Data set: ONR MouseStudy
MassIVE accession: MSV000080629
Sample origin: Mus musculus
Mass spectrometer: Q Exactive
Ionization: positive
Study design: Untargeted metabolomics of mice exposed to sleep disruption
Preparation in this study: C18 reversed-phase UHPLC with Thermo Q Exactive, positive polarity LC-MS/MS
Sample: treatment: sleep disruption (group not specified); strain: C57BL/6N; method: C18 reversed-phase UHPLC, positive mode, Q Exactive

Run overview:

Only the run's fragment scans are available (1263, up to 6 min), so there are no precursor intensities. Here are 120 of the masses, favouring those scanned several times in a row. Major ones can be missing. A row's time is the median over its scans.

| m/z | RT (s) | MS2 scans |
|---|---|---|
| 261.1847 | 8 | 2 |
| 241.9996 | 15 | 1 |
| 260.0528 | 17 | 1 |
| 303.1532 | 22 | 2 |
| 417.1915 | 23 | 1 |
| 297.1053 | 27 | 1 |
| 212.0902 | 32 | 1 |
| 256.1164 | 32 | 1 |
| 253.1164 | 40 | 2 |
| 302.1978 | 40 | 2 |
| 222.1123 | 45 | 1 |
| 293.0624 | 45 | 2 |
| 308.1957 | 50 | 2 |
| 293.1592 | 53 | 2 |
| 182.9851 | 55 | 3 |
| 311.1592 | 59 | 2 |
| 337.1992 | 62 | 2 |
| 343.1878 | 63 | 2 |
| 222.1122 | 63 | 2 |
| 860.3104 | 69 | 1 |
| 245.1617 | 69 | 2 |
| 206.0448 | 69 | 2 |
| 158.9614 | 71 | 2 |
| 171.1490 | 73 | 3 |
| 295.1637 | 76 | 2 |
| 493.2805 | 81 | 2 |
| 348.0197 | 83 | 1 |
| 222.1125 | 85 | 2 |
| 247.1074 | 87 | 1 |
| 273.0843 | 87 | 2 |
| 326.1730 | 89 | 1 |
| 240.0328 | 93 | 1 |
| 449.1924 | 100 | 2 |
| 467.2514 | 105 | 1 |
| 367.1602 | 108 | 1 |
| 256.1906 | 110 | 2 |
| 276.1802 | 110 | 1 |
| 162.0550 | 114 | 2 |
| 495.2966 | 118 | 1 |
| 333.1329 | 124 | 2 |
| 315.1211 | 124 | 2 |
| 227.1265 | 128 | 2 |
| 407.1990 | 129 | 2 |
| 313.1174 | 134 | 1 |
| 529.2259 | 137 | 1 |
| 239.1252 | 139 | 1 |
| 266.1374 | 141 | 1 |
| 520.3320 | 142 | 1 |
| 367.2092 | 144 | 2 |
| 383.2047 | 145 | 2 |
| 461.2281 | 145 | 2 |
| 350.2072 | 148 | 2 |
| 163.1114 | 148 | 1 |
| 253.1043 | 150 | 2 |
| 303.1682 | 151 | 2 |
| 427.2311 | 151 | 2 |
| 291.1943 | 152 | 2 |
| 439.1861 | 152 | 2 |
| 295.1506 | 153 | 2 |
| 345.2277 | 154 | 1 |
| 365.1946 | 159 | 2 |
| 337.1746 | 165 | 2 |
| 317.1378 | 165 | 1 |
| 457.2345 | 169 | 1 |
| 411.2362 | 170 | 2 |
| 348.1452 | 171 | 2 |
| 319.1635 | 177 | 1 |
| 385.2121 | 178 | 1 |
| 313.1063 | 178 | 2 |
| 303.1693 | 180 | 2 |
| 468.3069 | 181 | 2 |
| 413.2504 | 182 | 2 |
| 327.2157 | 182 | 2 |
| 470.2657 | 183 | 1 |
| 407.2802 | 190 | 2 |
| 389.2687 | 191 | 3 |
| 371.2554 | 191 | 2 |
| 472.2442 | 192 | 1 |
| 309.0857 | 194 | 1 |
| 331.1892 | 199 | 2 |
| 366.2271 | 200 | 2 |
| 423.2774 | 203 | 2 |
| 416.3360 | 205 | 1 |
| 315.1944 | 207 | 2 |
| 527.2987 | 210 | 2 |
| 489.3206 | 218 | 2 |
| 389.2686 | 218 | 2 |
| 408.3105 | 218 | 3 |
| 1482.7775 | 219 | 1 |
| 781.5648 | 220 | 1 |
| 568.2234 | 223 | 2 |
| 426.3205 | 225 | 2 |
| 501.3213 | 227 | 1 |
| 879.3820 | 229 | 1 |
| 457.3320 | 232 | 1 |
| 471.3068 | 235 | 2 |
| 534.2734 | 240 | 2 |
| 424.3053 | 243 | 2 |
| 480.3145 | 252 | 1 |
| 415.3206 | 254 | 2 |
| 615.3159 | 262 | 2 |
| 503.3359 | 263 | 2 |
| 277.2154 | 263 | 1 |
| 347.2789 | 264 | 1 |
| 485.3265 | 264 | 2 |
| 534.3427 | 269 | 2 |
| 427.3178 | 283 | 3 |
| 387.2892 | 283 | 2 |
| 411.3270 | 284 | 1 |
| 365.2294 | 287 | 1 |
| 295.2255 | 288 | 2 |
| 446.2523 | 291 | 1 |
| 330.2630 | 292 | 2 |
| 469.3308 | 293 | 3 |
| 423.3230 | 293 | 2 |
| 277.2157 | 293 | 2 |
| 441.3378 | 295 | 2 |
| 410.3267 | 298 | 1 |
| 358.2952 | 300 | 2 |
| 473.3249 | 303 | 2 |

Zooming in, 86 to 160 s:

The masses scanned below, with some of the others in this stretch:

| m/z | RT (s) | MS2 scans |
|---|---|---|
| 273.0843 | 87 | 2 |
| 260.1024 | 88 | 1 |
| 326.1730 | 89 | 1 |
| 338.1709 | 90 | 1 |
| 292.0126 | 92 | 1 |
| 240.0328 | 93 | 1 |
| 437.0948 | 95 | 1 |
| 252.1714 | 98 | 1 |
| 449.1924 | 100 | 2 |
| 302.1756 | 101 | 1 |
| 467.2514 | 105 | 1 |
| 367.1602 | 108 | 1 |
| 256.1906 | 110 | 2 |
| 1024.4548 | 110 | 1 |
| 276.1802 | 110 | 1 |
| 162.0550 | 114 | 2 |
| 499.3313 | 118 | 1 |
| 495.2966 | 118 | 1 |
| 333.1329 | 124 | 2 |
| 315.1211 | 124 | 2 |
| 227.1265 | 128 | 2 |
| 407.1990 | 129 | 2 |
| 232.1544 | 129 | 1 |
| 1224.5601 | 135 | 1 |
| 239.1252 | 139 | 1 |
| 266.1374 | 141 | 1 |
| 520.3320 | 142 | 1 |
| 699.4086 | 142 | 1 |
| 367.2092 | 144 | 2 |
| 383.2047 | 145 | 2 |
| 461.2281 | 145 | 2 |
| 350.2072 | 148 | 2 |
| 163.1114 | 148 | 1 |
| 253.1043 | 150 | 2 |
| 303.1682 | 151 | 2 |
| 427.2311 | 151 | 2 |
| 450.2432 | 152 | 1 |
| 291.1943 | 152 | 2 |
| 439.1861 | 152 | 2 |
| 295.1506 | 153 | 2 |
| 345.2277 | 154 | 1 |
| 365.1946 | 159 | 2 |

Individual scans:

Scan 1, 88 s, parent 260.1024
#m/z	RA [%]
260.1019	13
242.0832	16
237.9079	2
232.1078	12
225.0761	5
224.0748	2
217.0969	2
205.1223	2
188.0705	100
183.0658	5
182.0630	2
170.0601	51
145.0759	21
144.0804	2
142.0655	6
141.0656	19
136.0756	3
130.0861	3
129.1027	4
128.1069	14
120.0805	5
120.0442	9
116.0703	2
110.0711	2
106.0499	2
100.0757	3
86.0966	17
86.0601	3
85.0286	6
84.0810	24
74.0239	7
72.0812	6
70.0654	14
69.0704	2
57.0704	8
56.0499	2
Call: Ion formula C13H14N3O3+; adduct and structure open. Estimated probability 0.94. Likely class: Carboxylic acids and derivatives.
Fragment ions: 260.1019 = precursor; 232.1078 = C12H14N3O2+ loss of CO; 188.0705 = C11H10NO2+ loss of C2H4N2O; 170.0601 = C11H8NO+ loss of C2H6N2O2; 145.0759 = C9H9N2+; 142.0655 = C10H8N+; 141.0656 = C6H9N2O2+; 120.0805 = C8H10N+; 120.0442 = C7H6NO+; 85.0286 = C4H5O2+; 84.0810 = C5H10N+; 74.0239 = C2H4NO2+; 70.0654 = C4H8N+; 57.0704 = C4H9+

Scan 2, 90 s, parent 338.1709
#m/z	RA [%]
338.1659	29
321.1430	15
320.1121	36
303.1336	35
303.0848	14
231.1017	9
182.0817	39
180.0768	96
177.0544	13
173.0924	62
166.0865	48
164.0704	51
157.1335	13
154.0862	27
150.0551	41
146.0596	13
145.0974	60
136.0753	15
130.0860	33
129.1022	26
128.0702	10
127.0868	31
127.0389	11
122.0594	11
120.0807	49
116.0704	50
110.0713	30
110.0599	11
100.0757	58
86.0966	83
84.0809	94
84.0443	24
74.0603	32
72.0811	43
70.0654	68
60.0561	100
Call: C16H24N3O5+; most likely C16H23N3O5 as [M+H]+. No structure assigned. Estimated probability 0.91.
Fragment ions: 321.1430 = C16H21N2O5+ loss of NH3; 303.1336 = C16H19N2O4+ loss of H2O + NH3; 231.1017 = C14H15O3+; 182.0817 = C9H12NO3+; 180.0768 = C8H10N3O2+; 177.0544 = C10H9O3+; 173.0924 = C7H13N2O3+; 166.0865 = C9H12NO2+; 164.0704 = C9H10NO2+; 157.1335 = C8H17N2O+; 154.0862 = C8H12NO2+; 150.0551 = C8H8NO2+; 146.0596 = C9H8NO+; 145.0974 = C6H13N2O2+; 136.0753 = C8H10NO+; 130.0860 = C6H12NO2+; 129.1022 = C6H13N2O+; 128.0702 = C6H10NO2+; 127.0868 = C6H11N2O+; 127.0389 = C6H7O3+; 122.0594 = C7H8NO+; 120.0807 = C8H10N+; 116.0704 = C5H10NO2+; 110.0713 = C5H8N3+; 110.0599 = C6H8NO+; 100.0757 = C5H10NO+; 86.0966 = C5H12N+; 84.0809 = C5H10N+; 84.0443 = C4H6NO+; 74.0603 = C3H8NO+; 72.0811 = C4H10N+; 70.0654 = C4H8N+

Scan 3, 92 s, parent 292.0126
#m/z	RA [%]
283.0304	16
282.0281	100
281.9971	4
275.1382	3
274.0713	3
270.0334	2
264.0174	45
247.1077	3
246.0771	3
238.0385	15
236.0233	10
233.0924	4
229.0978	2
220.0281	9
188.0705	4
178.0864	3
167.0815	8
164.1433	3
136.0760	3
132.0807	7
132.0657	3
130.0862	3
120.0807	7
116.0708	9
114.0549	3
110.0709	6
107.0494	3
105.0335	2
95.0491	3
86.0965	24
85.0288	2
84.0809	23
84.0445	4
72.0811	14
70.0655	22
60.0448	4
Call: Precursor loses CO to 264.0174. Small ions: 86.0965 C5H12N+, 84.0809 C5H10N+, 72.0811 C4H10N+, 70.0655 C4H8N+.

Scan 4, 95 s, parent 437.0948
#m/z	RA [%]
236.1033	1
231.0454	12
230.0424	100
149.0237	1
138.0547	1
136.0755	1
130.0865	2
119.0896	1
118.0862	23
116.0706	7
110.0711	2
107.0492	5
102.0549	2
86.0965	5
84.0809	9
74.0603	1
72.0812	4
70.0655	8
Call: Best ion formula, uncertain: C20H18N2NaO8+. Another ion of the same compound would help confirm this. Estimated probability 0.65.
Fragment ions: 230.0424 = C10H9NNaO4+; 116.0706 = C5H10NO2+; 107.0492 = C7H7O+; 84.0809 = C5H10N+; 72.0812 = C4H10N+; 70.0655 = C4H8N+

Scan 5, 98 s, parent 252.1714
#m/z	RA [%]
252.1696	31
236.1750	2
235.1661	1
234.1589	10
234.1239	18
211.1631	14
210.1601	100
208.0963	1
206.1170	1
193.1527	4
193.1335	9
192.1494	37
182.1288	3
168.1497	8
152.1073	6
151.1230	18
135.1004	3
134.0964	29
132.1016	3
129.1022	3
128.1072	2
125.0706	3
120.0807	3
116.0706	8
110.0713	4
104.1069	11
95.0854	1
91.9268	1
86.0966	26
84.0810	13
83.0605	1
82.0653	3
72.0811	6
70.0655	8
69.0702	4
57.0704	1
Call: C13H22N3O2+; most likely C13H21N3O2 as [M+H]+. No structure assigned. A better scan would help confirm this. Estimated probability 0.70.
Fragment ions: 252.1696 = precursor; 234.1589 = C13H20N3O+ loss of H2O; 210.1601 = C11H20N3O+ loss of C2H2O; 193.1335 = C11H17N2O+ loss of C2H5NO; 192.1494 = C11H18N3+ loss of C2H4O2; 168.1497 = C9H18N3+ loss of C4H4O2; 152.1073 = C9H14NO+; 151.1230 = C9H15N2+; 134.0964 = C9H12N+; 116.0706 = C5H10NO2+; 104.1069 = C5H14NO+; 86.0966 = C5H12N+; 84.0810 = C5H10N+; 72.0811 = C4H10N+; 70.0655 = C4H8N+

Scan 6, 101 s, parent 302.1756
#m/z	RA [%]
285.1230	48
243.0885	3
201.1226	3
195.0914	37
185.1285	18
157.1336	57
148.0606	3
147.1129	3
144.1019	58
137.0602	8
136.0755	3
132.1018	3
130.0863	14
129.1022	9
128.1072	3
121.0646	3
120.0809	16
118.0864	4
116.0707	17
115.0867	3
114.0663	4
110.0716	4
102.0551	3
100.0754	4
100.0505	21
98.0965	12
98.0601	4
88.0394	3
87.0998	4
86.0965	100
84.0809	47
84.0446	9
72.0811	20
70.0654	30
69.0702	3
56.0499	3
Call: Small ions: 120.0809 C8H10N+, 116.0707 C5H10NO2+, 98.0965 C6H12N+, 86.0965 C5H12N+, 84.0809 C5H10N+, 84.0446 C4H6NO+, 72.0811 C4H10N+, 70.0654 C4H8N+.

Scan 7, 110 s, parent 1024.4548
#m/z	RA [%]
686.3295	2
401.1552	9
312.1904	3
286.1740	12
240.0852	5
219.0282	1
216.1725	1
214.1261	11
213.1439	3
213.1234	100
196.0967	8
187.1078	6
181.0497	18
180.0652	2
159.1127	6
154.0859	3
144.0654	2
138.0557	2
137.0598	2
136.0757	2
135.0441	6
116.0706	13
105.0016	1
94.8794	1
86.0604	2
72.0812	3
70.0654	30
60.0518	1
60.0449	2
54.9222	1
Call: Small ions: 116.0706 C5H10NO2+, 70.0654 C4H8N+.

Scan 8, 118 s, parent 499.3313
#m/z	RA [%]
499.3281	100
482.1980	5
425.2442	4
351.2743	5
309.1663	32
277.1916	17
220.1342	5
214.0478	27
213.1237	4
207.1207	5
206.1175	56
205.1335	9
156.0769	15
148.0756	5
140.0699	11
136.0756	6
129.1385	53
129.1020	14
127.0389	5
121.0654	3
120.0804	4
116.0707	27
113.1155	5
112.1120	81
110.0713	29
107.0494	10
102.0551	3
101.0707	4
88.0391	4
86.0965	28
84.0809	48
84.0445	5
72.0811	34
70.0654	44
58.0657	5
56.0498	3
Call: Best ion formula, uncertain: C28H43N4O4+. Estimated probability 0.59.
Ranked candidates for C28H42N4O4 [M+H]+: O=C(CCc1ccccc1O)NCCCNCCCCNCCCNC(=O)CCc1ccccc1O (11%); NCCCN(CCCCN(CCCN)C(=O)CCc1ccc(O)cc1)C(=O)CCc1ccc(O)cc1 (in silico) (5%); NCCCNCCCCN(CCCNC(=O)CCc1ccc(O)cc1)C(=O)CCc1ccc(O)cc1 (in silico) (3%); other (81%)
Fragment ions: 499.3281 = precursor; 425.2442 = C25H33N2O4+ loss of C3H10N2; 351.2743 = C19H35N4O2+; 309.1663 = C15H23N3O4+•; 277.1916 = C16H25N2O2+; 220.1342 = C13H18NO2+; 214.0478 = C10H6N4O2+•; 213.1237 = C10H17N2O3+; 206.1175 = C12H16NO2+; 205.1335 = C12H17N2O+; 156.0769 = C6H10N3O2+; 148.0756 = C9H10NO+; 140.0699 = C7H10NO2+; 136.0756 = C8H10NO+; 129.1385 = C7H17N2+; 129.1020 = C6H13N2O+; 127.0389 = C6H7O3+; 120.0804 = C8H10N+; 116.0707 = C5H10NO2+; 112.1120 = C7H14N+; 110.0713 = C5H8N3+; 107.0494 = C7H7O+; 101.0707 = C4H9N2O+; 88.0391 = C3H6NO2+; 86.0965 = C5H12N+; 84.0809 = C5H10N+; 84.0445 = C4H6NO+; 72.0811 = C4H10N+; 70.0654 = C4H8N+; 58.0657 = C3H8N+

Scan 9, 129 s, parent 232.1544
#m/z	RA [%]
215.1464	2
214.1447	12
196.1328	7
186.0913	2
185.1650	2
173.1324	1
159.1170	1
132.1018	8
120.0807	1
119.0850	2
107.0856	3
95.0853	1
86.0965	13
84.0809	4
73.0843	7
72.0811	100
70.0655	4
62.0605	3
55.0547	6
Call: Ion formula C11H22NO4+; adduct and structure open. Estimated probability 0.99.
Fragment ions: 214.1447 = C11H20NO3+ loss of H2O; 196.1328 = C11H18NO2+ loss of 2 H2O; 132.1018 = C6H14NO2+; 86.0965 = C5H12N+; 72.0811 = C4H10N+; 70.0655 = C4H8N+; 55.0547 = C4H7+

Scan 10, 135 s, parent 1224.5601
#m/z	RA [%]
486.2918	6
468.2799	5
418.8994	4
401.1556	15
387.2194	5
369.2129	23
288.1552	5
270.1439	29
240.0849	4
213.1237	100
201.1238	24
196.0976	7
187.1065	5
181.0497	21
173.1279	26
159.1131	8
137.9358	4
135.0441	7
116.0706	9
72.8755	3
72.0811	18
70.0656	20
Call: Small ions: 116.0706 C5H10NO2+, 72.0811 C4H10N+, 70.0656 C4H8N+.

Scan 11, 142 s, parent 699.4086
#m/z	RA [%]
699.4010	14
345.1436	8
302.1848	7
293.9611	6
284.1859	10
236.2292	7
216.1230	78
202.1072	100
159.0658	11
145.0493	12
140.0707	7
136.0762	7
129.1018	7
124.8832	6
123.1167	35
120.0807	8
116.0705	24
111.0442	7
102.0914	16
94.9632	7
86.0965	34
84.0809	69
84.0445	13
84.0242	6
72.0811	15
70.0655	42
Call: Best ion formula, uncertain: C36H55N6O8+. Another ion of the same compound would help confirm this. Estimated probability 0.70.
Fragment ions: 699.4010 = precursor; 202.1072 = C9H16NO4+; 145.0493 = C6H9O4+; 140.0707 = C7H10NO2+; 136.0762 = C8H10NO+; 129.1018 = C6H13N2O+; 123.1167 = C9H15+; 120.0807 = C8H10N+; 116.0705 = C5H10NO2+; 111.0442 = C6H7O2+; 102.0914 = C5H12NO+; 86.0965 = C5H12N+; 84.0809 = C5H10N+; 84.0445 = C4H6NO+; 72.0811 = C4H10N+; 70.0655 = C4H8N+

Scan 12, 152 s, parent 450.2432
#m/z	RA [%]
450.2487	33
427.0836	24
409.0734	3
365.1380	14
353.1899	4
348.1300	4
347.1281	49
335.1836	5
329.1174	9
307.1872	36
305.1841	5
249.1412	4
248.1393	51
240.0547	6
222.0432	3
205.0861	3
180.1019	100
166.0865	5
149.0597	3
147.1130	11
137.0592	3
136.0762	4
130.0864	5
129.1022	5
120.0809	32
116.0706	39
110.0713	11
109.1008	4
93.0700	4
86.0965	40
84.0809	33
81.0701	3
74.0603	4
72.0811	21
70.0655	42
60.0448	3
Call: Small ions: 120.0809 C8H10N+, 116.0706 C5H10NO2+, 86.0965 C5H12N+, 84.0809 C5H10N+, 72.0811 C4H10N+, 70.0655 C4H8N+.

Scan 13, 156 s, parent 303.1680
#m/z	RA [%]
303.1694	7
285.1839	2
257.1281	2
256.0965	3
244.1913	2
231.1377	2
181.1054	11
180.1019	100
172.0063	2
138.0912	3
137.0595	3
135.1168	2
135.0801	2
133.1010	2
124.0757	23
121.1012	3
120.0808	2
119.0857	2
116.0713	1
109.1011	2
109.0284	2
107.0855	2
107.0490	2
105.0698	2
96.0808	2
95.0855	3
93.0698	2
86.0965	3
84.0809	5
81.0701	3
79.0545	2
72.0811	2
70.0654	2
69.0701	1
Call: Best ion formula, uncertain: C17H23N2O3+. Estimated probability 0.53.
Fragment ions: 303.1694 = precursor; 180.1019 = C10H14NO2+; 124.0757 = C7H10NO+; 84.0809 = C5H10N+

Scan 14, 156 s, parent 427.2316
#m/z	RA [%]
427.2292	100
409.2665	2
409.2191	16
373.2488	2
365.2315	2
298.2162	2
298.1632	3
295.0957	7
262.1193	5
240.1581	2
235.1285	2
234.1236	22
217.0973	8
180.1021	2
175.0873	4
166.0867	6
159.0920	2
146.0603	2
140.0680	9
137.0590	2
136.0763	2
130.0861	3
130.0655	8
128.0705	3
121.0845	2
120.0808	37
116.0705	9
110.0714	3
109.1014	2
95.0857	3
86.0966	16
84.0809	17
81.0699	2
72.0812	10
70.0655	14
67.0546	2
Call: Tentative formulas, best first: C21H32N4NaO4+, score 0.10. Small ions: 136.0763 C8H10NO+, 130.0655 C9H8N+, 120.0808 C8H10N+, 116.0705 C5H10NO2+, 109.1014 C8H13+, 95.0857 C7H11+, 86.0966 C5H12N+, 84.0809 C5H10N+, 81.0699 C6H9+, 72.0812 C4H10N+, 70.0655 C4H8N+, 67.0546 C5H7+.

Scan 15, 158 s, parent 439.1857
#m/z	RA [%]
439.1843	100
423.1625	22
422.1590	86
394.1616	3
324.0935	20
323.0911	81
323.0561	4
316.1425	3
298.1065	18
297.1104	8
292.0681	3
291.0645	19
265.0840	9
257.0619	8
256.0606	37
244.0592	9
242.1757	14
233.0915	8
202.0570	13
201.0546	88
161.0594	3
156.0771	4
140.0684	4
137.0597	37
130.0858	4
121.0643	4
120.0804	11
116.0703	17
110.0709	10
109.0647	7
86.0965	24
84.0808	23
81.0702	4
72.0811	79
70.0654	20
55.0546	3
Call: C24H27N2O6+; most likely C24H26N2O6 as [M+H]+. No structure assigned. Estimated probability 0.83.
Fragment ions: 439.1843 = precursor; 422.1590 = C24H24NO6+ loss of NH3; 323.0911 = C19H15O5+; 323.0561 = C18H11O6+; 298.1065 = C17H16NO4+; 297.1104 = C18H17O4+; 291.0645 = C18H11O4+; 256.0606 = C14H10NO4+; 244.0592 = C13H10NO4+; 233.0915 = C12H13N2O3+; 201.0546 = C12H9O3+; 137.0597 = C8H9O2+; 130.0858 = C6H12NO2+; 121.0643 = C8H9O+; 120.0804 = C8H10N+; 116.0703 = C5H10NO2+; 109.0647 = C7H9O+; 86.0965 = C5H12N+; 84.0808 = C5H10N+; 81.0702 = C6H9+; 72.0811 = C4H10N+; 70.0654 = C4H8N+

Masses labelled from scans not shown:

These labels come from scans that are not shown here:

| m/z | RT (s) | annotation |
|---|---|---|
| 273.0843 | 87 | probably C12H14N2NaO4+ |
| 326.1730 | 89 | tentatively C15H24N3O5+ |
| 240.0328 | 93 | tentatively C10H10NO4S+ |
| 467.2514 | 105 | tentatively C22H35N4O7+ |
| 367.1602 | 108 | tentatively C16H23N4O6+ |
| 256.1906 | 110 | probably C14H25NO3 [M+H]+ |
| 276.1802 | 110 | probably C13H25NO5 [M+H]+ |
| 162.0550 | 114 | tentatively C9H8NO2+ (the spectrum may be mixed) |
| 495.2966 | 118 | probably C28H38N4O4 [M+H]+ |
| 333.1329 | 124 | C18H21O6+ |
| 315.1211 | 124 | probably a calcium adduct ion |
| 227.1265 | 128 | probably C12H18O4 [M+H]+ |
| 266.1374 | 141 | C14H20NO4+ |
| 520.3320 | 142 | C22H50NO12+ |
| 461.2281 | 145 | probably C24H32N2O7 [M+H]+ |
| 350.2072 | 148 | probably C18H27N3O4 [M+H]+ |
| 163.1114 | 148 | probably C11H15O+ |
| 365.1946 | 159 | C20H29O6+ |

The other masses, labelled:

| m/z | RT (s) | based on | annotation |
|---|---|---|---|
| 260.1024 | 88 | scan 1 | C13H14N3O3+ |
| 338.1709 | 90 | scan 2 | probably C16H23N3O5 [M+H]+ |
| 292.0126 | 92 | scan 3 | unlabelled |
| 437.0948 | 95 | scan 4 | tentatively C20H18N2NaO8+ |
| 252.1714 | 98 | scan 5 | probably C13H21N3O2 [M+H]+ |
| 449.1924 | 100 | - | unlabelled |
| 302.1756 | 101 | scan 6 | unlabelled |
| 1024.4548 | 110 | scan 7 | unlabelled |
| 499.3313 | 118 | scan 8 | tentatively C28H43N4O4+ |
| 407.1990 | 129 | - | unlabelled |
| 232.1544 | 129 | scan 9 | C11H22NO4+ |
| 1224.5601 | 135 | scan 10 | unlabelled |
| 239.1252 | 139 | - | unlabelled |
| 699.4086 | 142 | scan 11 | tentatively C36H55N6O8+ |
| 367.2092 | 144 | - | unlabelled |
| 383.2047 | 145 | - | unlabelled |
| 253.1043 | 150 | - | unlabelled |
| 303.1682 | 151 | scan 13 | tentatively C17H23N2O3+ |
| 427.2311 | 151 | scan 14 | unlabelled |
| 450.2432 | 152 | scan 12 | unlabelled |
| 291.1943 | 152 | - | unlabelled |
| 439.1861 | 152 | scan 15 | probably C24H26N2O6 [M+H]+ |
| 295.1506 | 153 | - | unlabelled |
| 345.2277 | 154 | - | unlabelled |